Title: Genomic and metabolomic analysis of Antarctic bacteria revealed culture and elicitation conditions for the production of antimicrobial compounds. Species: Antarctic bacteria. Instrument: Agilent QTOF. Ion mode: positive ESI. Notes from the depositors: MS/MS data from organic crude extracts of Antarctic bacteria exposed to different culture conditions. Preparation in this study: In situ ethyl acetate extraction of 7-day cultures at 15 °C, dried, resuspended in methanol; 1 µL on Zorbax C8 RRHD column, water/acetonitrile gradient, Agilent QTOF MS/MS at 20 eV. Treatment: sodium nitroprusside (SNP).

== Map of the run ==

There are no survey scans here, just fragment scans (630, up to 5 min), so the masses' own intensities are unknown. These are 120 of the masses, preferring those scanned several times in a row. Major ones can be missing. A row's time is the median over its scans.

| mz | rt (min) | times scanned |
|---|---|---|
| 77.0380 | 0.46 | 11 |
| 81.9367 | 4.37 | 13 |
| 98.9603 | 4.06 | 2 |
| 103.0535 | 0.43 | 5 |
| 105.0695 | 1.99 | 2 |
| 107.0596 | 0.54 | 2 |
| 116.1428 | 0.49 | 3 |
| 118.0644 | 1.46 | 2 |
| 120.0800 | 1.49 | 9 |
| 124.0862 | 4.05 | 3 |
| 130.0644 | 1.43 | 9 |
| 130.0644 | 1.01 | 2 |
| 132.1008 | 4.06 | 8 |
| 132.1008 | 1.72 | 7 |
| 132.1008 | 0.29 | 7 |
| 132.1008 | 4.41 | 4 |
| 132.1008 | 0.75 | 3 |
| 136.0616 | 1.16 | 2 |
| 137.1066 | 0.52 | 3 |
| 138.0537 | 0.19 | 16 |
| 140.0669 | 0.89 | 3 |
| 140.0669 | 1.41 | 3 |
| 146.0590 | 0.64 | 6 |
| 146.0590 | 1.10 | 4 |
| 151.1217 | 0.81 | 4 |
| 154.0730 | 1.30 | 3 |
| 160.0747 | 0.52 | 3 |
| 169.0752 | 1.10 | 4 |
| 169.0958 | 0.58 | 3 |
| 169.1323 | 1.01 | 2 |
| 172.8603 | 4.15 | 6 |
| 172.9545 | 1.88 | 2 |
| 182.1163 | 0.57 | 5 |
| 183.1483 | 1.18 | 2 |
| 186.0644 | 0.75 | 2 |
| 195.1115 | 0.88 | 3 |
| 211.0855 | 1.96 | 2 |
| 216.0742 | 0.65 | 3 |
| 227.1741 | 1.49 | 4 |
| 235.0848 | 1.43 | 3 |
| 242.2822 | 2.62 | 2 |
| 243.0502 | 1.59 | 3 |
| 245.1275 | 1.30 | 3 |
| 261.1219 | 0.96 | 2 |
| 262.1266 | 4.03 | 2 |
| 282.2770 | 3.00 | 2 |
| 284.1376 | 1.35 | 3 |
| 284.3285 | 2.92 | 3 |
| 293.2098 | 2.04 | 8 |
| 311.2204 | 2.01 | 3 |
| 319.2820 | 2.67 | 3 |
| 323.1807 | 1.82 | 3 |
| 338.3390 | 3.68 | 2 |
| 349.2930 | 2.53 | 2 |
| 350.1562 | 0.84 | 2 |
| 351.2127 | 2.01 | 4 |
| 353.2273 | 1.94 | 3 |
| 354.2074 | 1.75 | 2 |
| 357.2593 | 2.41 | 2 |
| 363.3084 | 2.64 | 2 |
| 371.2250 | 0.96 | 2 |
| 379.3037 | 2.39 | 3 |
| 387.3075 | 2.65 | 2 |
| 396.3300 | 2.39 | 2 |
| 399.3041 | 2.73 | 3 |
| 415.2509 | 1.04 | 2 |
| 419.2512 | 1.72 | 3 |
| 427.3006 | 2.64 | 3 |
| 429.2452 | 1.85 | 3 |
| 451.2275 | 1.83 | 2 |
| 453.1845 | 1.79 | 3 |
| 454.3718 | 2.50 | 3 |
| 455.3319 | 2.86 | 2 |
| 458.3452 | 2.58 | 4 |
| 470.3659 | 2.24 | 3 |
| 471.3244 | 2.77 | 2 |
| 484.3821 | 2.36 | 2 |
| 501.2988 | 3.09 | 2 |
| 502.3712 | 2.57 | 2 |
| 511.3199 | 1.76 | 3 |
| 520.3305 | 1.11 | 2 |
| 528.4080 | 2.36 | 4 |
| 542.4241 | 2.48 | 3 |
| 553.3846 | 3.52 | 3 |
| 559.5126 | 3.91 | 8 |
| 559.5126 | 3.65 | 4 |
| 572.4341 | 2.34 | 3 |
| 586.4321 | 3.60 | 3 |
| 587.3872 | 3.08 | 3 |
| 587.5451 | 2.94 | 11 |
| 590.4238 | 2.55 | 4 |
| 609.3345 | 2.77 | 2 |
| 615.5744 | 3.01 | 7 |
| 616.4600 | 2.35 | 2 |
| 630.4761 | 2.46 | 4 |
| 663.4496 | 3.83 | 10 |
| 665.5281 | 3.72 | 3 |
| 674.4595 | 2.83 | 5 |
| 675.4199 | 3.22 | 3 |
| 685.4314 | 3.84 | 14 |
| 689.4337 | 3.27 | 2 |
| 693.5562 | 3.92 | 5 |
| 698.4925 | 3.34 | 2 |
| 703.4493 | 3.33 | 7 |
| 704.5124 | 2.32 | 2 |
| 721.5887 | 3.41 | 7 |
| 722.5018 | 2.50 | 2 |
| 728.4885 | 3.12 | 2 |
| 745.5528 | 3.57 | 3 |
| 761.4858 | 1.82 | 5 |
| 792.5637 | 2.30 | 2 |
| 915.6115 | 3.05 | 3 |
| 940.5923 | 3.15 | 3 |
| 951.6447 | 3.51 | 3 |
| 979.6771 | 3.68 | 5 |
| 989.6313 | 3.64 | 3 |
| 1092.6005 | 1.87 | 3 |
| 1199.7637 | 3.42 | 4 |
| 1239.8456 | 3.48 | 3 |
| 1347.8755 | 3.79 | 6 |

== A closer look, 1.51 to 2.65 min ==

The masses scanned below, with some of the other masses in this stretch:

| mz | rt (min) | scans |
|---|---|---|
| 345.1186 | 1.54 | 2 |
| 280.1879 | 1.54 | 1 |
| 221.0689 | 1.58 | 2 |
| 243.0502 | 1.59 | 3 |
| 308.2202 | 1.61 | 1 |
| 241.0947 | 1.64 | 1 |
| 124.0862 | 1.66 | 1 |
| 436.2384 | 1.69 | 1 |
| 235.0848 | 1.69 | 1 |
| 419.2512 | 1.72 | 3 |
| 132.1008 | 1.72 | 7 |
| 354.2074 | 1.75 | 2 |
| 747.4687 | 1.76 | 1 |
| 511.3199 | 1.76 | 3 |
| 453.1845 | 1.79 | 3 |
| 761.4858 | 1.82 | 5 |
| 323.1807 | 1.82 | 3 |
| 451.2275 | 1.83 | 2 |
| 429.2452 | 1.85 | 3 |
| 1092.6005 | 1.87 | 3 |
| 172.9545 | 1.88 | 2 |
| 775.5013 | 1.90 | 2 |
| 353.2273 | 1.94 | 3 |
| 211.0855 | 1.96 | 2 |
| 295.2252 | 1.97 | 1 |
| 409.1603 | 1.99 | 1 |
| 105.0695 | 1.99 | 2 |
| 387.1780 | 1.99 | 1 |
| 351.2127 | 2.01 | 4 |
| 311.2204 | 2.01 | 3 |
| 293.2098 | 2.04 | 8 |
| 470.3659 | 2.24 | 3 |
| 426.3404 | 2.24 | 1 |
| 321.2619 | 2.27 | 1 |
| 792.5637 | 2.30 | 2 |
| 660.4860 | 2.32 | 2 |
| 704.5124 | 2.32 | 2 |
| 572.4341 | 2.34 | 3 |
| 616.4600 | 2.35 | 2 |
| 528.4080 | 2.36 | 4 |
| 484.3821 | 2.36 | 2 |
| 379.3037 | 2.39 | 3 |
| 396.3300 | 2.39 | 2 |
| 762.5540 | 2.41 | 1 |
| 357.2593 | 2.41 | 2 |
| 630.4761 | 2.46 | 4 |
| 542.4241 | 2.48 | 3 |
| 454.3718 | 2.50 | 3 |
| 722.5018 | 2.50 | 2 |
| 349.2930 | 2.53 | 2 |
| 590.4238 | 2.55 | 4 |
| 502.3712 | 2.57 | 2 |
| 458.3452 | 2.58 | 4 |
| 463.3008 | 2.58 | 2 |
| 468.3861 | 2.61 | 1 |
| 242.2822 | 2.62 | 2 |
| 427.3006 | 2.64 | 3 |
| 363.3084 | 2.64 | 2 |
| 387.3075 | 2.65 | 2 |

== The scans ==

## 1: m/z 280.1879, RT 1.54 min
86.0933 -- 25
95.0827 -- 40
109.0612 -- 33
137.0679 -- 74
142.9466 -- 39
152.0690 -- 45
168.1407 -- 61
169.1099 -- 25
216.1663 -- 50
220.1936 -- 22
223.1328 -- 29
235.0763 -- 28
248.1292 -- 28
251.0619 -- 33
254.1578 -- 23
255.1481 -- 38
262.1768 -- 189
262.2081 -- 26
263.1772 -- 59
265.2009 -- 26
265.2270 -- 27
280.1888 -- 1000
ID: Composition C16H26NO3+; not identified further. A better scan would help confirm this.

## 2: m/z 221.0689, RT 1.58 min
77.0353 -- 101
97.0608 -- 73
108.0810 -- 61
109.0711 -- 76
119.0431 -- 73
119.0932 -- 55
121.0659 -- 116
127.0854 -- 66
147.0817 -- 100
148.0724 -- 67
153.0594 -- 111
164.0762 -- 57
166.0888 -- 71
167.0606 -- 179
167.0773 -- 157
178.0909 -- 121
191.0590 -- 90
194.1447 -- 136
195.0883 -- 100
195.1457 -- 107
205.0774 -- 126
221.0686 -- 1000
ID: Best ion formula, uncertain: C14H9N2O+. A better scan would help confirm this.

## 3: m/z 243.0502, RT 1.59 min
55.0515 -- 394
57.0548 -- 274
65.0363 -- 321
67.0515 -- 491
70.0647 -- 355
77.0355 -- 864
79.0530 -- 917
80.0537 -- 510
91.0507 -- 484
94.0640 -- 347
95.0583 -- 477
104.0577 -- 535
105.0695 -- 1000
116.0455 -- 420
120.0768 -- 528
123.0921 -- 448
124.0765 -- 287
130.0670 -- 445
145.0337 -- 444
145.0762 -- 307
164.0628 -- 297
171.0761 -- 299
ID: Best ion formula, uncertain: C14H8N2NaO+. Another ion of the same compound would help confirm this. Some main peaks are unassigned, so the spectrum may be mixed.

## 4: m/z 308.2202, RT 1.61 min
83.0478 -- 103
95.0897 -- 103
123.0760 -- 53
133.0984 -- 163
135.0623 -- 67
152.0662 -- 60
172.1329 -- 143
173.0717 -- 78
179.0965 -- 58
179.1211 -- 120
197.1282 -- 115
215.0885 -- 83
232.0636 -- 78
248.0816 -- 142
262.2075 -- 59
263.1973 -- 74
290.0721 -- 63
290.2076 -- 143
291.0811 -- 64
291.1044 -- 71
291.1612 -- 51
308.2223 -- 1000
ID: Best ion formula, uncertain: C18H30NO3+.

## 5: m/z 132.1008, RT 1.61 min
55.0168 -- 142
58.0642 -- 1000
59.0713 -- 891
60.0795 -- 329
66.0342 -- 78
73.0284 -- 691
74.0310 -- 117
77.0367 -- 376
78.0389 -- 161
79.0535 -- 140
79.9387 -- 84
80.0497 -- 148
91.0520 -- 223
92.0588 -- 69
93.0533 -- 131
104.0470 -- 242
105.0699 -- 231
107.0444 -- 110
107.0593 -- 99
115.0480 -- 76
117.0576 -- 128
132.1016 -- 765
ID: C6H14NO2+; most likely C6H13NO2 as [M+H]+. No structure assigned.
Fragment ions:
  55.0168: C3H3O+
  58.0642: C3H8N+ (loss of C3H6O2)
  60.0795: C3H10N+ (loss of C3H4O2)
  66.0342: C4H4N+
  73.0284: C3H5O2+ (loss of C3H9N)
  79.0535: C6H7+ (loss of 2 H2O + NH3)
  80.0497: C5H6N+
  132.1016: C6H14NO2+ (precursor)
Possible structures for C6H13NO2 [M+H]+ (probability):
  52% Beta-alanine betaine, C[N+](C)(C)CCC(=O)[O-]
  48% something else

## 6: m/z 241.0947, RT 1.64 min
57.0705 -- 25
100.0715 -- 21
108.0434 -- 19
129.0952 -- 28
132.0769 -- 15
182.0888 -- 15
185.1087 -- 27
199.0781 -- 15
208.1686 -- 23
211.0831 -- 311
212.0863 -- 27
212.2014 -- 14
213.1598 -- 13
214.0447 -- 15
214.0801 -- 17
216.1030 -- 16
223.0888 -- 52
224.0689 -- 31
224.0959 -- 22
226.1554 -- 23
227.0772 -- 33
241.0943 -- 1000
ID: Best ion formula, uncertain: C14H13N2O2+. A better scan would help confirm this.

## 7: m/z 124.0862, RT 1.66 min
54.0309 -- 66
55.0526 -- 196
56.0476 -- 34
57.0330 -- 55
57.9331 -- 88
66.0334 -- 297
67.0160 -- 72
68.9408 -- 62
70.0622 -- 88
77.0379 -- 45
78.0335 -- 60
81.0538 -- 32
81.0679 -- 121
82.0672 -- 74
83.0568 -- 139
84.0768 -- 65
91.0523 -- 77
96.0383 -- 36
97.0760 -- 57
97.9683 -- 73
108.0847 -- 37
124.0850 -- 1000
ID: Precursor loses HCN to 97.0760. Fragments with one fitting formula: 97.0760 C5H9N2+, 57.0330 C3H5O+, 55.0526 C4H7+. No formula scored well. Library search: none.

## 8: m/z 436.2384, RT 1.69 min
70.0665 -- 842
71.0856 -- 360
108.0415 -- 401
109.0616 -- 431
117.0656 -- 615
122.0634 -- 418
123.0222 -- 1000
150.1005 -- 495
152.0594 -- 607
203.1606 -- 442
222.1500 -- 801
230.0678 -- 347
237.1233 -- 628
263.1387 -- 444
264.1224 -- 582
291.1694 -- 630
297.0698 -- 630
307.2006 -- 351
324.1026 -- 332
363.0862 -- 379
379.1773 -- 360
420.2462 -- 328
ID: Fragments with one fitting formula: 71.0856 C5H11+, 70.0665 C4H8N+. Possible markers: 70.0665 (proline immonium). No formula scored well. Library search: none.

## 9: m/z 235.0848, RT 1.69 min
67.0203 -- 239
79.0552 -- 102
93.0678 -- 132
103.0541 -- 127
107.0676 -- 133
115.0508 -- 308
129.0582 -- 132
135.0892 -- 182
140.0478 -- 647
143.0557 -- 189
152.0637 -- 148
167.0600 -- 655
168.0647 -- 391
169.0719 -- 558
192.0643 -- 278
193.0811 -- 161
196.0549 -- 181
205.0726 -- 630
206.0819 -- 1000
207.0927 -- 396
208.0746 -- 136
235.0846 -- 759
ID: C15H11N2O+; most likely C15H10N2O as [M+H]+. No structure assigned.

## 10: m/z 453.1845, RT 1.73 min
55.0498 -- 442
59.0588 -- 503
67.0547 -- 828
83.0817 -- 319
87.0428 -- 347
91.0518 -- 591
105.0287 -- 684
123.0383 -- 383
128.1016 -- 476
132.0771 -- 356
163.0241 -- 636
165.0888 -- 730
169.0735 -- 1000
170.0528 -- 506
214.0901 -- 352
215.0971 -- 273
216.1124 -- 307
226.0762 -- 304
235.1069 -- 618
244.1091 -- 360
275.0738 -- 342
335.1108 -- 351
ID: Fragments with one fitting formula: 87.0428 C4H7O2+, 67.0547 C5H7+, 59.0588 C2H7N2+. No formula scored well. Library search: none.

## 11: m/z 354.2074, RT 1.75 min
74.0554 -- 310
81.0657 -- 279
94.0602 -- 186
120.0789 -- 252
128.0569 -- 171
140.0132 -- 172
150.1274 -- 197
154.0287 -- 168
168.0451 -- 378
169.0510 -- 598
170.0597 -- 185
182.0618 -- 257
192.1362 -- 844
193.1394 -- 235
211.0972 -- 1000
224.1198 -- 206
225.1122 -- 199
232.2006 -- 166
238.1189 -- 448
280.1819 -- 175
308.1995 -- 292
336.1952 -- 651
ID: Precursor loses H2O to 336.1952. Fragments with one fitting formula: 150.1274 C10H16N+. No formula scored well. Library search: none.

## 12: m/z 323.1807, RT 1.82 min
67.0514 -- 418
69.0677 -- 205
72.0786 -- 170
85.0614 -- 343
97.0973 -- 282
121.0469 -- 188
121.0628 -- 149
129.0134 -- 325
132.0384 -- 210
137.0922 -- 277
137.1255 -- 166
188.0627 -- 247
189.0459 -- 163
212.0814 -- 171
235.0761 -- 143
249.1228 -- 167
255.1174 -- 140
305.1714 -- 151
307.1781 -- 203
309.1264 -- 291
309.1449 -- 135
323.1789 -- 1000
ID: Precursor loses H2O to 305.1714, C5H8 to 255.1174. No formula scored well. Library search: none.

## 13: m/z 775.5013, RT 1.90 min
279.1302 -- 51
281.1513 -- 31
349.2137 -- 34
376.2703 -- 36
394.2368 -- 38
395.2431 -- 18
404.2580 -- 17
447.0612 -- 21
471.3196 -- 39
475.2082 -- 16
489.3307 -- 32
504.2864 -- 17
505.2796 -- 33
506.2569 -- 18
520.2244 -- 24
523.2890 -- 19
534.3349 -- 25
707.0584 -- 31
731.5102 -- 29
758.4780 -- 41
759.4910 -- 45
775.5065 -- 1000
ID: Precursor loses NH3 to 758.4780, CO2 to 731.5102. No formula scored well. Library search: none.

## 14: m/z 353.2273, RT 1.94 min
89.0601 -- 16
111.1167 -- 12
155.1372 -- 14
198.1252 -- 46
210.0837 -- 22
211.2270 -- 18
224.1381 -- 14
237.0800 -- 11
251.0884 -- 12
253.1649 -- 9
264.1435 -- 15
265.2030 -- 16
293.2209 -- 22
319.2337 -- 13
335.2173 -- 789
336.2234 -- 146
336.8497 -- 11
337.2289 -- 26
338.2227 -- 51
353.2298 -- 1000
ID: Best ion formula, uncertain: C18H34NaO5+.
Fragment ions:
  335.2173: C18H32NaO4+ (loss of H2O)
  353.2298: C18H34NaO5+ (precursor)

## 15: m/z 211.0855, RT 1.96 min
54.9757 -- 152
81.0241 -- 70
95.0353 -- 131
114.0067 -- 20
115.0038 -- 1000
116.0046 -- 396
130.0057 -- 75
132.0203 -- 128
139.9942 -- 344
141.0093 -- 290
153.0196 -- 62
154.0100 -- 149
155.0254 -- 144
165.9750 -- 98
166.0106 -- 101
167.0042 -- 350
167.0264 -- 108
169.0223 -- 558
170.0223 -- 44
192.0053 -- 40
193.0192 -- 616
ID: Composition C13H11N2O+; not identified further. A better scan would help confirm this. Some main peaks are unassigned, so the spectrum may be mixed.

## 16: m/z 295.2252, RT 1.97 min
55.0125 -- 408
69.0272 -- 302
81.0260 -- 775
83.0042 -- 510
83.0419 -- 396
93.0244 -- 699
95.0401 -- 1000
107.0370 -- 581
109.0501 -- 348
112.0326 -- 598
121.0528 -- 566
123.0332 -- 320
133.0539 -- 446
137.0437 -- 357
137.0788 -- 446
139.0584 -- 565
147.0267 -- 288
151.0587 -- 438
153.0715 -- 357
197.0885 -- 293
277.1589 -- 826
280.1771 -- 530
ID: Composition C18H31O3+; not identified further. A better scan would help confirm this. Some main peaks are unassigned, so the spectrum may be mixed.

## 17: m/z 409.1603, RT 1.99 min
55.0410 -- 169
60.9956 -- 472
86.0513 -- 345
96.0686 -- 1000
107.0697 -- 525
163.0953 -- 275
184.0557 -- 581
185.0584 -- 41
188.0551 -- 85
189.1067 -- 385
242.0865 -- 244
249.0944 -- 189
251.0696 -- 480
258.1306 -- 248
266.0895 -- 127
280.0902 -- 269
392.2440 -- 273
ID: Best ion formula, uncertain: C22H26NaO6+. A better scan would help confirm this. Some main peaks are unassigned, so the spectrum may be mixed.

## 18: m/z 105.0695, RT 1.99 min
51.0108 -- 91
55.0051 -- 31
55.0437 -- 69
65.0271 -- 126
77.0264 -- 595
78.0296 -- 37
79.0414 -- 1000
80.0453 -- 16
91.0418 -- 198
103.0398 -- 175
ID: Composition C8H9+; not identified further. A better scan would help confirm this. Some main peaks are unassigned, so the spectrum may be mixed.

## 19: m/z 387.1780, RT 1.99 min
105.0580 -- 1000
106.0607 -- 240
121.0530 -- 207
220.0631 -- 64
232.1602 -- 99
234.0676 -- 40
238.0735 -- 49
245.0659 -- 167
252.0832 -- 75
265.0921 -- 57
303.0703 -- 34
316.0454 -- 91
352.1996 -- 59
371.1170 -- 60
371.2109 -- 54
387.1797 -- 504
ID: Best ion formula, uncertain: C22H27O6+. A better scan would help confirm this. Some main peaks are unassigned, so the spectrum may be mixed.

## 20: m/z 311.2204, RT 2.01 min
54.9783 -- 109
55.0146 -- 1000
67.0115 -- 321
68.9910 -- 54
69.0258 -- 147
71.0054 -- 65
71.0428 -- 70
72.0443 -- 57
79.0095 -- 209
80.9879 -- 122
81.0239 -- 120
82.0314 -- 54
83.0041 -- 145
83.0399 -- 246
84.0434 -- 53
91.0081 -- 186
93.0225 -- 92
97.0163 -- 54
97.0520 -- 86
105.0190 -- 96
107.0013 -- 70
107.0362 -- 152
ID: Composition C18H31O4+; not identified further. A better scan would help confirm this. Some main peaks are unassigned, so the spectrum may be mixed.

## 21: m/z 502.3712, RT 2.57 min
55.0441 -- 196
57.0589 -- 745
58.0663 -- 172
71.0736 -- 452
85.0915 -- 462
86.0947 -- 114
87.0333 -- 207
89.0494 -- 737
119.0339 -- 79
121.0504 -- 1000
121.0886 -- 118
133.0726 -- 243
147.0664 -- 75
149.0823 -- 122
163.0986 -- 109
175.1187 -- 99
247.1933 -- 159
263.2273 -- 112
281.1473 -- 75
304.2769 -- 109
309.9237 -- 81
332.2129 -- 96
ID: Best ion formula, uncertain: C27H52NO7+. A better scan would help confirm this. Some main peaks are unassigned, so the spectrum may be mixed.

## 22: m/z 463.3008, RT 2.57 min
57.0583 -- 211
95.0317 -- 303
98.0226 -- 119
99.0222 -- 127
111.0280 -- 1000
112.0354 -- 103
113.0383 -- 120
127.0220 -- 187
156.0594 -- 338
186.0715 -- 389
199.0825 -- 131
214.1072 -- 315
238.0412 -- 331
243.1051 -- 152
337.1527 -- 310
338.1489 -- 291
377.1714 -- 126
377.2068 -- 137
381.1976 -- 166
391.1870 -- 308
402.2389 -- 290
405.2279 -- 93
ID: Best ion formula, uncertain: C25H44NaO6+. A better scan would help confirm this.

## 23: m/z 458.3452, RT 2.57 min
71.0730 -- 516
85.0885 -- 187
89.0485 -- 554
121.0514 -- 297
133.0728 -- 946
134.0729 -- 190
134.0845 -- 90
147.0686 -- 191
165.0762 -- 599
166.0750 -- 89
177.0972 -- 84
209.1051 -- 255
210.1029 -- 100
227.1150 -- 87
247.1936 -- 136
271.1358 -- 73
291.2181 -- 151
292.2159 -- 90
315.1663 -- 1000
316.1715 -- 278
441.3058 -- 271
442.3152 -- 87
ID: Best ion formula, uncertain: C25H48NO6+. Another ion of the same compound would help confirm this.
Fragment ions:
  165.0762: C6H13O5+
  291.2181: C15H31O5+
  442.3152: C24H44NO6+ (loss of CH4)

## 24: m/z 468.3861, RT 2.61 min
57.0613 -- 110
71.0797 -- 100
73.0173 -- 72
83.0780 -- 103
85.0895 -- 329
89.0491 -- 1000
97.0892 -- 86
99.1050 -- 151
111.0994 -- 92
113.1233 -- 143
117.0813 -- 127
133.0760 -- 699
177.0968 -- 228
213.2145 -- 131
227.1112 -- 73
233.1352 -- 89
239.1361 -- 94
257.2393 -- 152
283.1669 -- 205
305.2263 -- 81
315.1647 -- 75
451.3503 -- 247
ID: Composition C24H54NO7+; not identified further. A better scan would help confirm this. Some main peaks are unassigned, so the spectrum may be mixed.

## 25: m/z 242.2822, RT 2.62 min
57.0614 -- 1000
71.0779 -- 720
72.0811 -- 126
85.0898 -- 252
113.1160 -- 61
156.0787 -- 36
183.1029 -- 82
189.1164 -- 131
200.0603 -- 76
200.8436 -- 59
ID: Composition C16H36N+; not identified further. A better scan would help confirm this.

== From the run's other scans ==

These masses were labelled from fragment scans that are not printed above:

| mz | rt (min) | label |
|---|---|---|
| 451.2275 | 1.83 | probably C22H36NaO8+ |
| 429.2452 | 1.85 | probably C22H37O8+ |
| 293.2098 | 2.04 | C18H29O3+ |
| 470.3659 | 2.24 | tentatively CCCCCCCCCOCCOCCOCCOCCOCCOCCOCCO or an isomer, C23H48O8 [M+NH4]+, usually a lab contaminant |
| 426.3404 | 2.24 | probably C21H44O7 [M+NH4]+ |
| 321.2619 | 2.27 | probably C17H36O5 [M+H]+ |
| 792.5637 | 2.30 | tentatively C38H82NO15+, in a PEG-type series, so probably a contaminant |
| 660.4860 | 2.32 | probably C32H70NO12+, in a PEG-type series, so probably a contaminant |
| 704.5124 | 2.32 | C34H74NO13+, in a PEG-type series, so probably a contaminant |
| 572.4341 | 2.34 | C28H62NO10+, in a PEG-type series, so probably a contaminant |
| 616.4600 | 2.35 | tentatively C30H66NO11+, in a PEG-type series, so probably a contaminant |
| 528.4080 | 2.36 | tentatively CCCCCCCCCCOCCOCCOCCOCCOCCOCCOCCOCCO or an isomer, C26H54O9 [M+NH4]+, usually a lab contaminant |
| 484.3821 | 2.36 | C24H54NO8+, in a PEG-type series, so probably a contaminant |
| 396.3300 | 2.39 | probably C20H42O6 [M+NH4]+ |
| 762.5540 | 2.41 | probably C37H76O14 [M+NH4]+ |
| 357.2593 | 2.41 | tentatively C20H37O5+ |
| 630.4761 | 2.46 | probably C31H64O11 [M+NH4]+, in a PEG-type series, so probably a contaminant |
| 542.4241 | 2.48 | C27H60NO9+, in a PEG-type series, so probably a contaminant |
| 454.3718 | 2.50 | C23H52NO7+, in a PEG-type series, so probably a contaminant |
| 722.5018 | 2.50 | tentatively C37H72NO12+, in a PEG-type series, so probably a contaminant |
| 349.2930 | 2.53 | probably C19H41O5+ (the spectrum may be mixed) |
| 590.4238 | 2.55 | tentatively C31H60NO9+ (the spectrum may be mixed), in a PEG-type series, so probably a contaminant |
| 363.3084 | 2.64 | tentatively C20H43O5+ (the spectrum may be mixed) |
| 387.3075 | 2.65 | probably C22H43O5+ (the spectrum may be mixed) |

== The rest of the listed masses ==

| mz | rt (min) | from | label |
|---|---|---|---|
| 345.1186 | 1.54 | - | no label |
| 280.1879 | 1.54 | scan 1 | probably C16H26NO3+ |
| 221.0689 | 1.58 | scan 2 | tentatively C14H9N2O+ |
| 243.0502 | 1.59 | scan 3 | tentatively C14H8N2NaO+ (the spectrum may be mixed) |
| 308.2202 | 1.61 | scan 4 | tentatively C18H30NO3+ |
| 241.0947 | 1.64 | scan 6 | tentatively C14H13N2O2+ |
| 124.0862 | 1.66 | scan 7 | no label |
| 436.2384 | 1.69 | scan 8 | no label |
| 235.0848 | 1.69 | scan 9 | probably C15H10N2O [M+H]+ |
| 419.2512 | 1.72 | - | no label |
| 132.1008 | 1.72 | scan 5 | probably C6H13NO2 [M+H]+ |
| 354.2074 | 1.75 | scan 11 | no label |
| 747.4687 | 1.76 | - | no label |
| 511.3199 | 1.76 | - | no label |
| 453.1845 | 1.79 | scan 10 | no label |
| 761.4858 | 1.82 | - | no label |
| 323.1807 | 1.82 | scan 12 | no label |
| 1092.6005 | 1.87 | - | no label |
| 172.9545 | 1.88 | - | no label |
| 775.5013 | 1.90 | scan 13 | no label |
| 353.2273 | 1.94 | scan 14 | tentatively C18H34NaO5+ |
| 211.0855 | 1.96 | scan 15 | probably C13H11N2O+ (the spectrum may be mixed) |
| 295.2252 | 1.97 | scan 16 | probably C18H31O3+ (the spectrum may be mixed) |
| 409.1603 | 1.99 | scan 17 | tentatively C22H26NaO6+ (the spectrum may be mixed) |
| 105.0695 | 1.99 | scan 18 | probably C8H9+ (the spectrum may be mixed) |
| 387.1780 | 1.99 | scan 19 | tentatively C22H27O6+ (the spectrum may be mixed) |
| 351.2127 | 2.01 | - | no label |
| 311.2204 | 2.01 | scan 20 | probably C18H31O4+ (the spectrum may be mixed) |
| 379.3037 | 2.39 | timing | probably [M+H]+ of the molecule that gives 396.3300 (C20H42O6) |
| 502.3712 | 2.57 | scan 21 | tentatively C27H52NO7+ (the spectrum may be mixed), in a PEG-type series, so probably a contaminant |
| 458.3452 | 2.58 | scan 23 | tentatively C25H48NO6+, in a PEG-type series, so probably a contaminant |
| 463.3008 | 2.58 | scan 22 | tentatively C25H44NaO6+ |
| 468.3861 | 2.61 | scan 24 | probably C24H54NO7+ (the spectrum may be mixed) |
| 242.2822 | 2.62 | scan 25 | probably C16H36N+ |
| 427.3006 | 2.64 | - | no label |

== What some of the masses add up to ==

- At 2.39 min, 2 masses probably come from one molecule, C20H42O6: 396.3300 [M+NH4]+ and 379.3037 [M+H]+.